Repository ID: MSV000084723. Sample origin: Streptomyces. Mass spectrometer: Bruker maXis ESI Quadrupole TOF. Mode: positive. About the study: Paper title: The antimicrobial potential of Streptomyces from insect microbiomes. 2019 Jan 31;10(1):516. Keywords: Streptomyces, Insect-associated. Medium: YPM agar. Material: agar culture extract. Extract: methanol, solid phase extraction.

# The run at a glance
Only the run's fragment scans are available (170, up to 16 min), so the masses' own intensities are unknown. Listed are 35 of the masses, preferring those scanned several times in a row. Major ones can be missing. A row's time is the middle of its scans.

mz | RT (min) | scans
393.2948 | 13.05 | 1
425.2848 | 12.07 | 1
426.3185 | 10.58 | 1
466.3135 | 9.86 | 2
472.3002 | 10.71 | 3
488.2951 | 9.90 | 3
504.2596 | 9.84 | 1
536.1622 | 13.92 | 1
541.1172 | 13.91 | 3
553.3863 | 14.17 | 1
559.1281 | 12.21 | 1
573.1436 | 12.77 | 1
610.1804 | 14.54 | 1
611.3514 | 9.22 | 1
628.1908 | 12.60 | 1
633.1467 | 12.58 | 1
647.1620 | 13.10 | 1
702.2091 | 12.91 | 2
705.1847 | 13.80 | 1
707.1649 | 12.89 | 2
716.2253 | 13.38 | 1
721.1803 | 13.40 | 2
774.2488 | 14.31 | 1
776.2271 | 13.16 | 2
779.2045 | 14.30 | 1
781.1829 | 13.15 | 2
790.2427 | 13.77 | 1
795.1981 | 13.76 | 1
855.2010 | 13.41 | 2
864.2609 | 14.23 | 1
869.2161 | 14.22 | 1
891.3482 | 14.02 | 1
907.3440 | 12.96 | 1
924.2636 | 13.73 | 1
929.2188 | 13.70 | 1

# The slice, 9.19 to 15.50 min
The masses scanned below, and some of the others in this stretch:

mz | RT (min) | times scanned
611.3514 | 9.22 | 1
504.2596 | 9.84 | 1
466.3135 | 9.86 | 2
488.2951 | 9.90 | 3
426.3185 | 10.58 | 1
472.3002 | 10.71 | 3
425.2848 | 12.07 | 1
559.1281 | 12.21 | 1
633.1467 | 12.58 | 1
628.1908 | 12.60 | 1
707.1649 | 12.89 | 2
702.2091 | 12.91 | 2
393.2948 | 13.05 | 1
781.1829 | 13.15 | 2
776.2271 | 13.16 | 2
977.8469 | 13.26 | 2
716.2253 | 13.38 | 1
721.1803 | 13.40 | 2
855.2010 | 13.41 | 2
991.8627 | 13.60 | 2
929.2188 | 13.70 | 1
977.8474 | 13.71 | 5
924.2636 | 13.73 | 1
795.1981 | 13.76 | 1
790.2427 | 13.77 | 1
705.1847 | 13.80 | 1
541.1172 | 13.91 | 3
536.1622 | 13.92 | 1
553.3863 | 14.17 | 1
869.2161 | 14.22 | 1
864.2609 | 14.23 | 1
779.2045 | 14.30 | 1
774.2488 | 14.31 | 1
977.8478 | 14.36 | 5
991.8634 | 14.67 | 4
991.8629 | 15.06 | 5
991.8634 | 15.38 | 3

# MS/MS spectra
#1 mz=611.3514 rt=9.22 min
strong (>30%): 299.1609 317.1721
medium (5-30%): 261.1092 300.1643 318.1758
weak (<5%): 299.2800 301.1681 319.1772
Tentative composition C28H60NaO8S2+.

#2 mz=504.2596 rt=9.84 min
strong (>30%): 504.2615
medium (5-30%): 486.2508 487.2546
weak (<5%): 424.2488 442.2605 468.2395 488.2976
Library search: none. Tentative formulas, best first: C27H38NO8+, score 0.44. Precursor loses H2O to 486.2508, 2 H2O to 468.2395.

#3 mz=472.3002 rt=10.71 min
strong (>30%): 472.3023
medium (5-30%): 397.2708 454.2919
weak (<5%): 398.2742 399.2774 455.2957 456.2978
[M+Na]+ of C26H43NO5; best candidate, uncertain: glycodeoxycholic acid, CC(CCC(=O)NCC(=O)O)C1CCC2C3CCC4CC(O)CCC4(C)C3CC(O)C12C. Likely class: Steroids and steroid derivatives.
Structure candidates for C26H43NO5 [M+Na]+, most likely first: glycodeoxycholic acid, CC(CCC(=O)NCC(=O)O)C1CCC2C3CCC4CC(O)CCC4(C)C3CC(O)C12C (0.68); Glycoursodeoxycholic acid, CC(CCC(=O)NCC(=O)O)C1CCC2C3C(O)CC4CC(O)CCC4(C)C3CCC12C (0.04); Glycohyodeoxycholic acid, CC(CCC(=O)NCC(=O)O)C1CCC2C3CC(O)C4CC(O)CCC4(C)C3CCC12C (0.04); not listed (0.24)
Annotated peaks: 397.2708 C24H38NaO3+; 454.2919 C26H41NNaO4+; 472.3023 C26H43NNaO5+ (precursor)

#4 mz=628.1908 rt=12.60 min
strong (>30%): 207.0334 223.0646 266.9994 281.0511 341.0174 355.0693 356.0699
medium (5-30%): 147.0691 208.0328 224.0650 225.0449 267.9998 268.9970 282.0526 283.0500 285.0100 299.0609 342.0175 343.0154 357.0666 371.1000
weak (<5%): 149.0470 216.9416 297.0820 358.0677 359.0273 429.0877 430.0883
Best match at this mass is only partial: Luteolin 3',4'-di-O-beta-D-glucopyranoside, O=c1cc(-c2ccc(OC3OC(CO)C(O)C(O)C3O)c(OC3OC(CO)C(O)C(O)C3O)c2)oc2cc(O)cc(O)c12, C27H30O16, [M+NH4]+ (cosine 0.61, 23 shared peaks). No formula scored well.

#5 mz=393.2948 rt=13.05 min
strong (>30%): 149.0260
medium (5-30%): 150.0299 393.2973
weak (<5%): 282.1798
Tentative composition C22H42NaO4+. A better scan would help confirm this. Some main peaks are unassigned, so the spectrum may be mixed.

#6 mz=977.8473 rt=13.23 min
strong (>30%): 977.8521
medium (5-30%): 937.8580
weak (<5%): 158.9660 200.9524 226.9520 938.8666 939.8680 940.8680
Likely siloxane background ion. A better scan would help confirm this.

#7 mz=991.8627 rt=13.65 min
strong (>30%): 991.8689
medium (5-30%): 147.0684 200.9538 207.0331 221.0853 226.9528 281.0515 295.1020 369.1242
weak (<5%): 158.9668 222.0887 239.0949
Likely siloxane background ion.

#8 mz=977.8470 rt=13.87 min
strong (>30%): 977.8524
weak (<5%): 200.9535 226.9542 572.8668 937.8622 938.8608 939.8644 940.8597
Likely siloxane background ion. A better scan would help confirm this.

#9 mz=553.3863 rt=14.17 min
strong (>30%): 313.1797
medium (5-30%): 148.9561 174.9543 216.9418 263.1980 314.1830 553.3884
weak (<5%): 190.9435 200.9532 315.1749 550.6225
Tentative composition C30H58NaO5S+.
Structure candidates for C30H58O5S [M+Na]+, most likely first: Didodecyl 3,3'-sulphinylbispropionate, CCCCCCCCCCCCOC(=O)CC[S+]([O-])CCC(=O)OCCCCCCCCCCCC (0.37); not listed (0.63)
Annotated peaks: 263.1980 C15H28NaO2+; 313.1797 C15H30NaO3S+; 553.3884 C30H58NaO5S+ (precursor)

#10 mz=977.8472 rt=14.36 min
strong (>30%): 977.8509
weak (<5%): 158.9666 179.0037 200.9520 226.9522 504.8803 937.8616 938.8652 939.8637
Likely siloxane background ion. A better scan would help confirm this.

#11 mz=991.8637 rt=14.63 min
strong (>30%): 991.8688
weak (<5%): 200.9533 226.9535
Likely siloxane background ion. A better scan would help confirm this.

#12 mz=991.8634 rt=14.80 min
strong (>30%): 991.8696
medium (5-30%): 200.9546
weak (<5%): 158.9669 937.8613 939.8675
Likely siloxane background ion. A better scan would help confirm this.

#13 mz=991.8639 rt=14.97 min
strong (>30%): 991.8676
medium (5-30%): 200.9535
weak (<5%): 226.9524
Likely siloxane background ion. A better scan would help confirm this.

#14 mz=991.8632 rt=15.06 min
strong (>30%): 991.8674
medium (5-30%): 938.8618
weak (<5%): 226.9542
Likely siloxane background ion. A better scan would help confirm this.

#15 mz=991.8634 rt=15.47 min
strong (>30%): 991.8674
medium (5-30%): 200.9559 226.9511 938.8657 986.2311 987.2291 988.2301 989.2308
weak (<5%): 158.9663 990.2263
Likely siloxane background ion. A better scan would help confirm this.

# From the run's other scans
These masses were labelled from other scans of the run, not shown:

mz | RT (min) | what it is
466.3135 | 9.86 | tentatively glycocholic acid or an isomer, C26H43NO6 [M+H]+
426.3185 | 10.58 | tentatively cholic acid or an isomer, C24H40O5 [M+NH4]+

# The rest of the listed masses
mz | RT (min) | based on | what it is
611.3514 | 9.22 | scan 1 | tentatively C28H60NaO8S2+
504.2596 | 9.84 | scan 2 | unknown
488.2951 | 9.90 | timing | probably [M+Na]+ of the molecule that gives 466.3135 (tentatively glycocholic acid or an isomer)
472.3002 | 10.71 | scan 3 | tentatively glycodeoxycholic acid, C26H43NO5 [M+Na]+
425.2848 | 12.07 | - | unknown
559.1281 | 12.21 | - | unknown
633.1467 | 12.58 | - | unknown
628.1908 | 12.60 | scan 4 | unknown
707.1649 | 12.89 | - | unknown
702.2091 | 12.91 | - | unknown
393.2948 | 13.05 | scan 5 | tentatively C22H42NaO4+ (the spectrum may be mixed)
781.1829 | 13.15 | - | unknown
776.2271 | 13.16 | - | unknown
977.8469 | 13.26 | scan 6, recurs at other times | probably a siloxane background ion (perhaps background, or a peak's tail)
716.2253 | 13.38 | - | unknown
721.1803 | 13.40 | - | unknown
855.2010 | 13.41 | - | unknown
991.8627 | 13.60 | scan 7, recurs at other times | probably a siloxane background ion (perhaps background, or a peak's tail)
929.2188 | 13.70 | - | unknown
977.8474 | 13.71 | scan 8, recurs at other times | probably a siloxane background ion (perhaps background, or a peak's tail)
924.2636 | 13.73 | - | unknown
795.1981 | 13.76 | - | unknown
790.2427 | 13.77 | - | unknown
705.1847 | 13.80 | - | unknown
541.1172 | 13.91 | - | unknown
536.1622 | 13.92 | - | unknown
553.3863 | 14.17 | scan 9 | tentatively C30H58NaO5S+
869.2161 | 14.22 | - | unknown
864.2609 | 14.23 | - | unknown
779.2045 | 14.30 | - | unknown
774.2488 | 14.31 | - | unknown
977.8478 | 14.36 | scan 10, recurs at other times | probably a siloxane background ion (perhaps background, or a peak's tail)
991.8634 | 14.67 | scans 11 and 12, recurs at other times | probably a siloxane background ion (perhaps background, or a peak's tail)
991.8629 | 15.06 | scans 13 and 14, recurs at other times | probably a siloxane background ion (perhaps background, or a peak's tail)
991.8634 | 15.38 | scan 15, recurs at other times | probably a siloxane background ion (perhaps background, or a peak's tail)

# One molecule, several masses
- At 9.86 min, 2 masses probably come from one molecule, tentatively glycocholic acid or an isomer (C26H43NO6): 466.3135 [M+H]+ and 488.2951 [M+Na]+.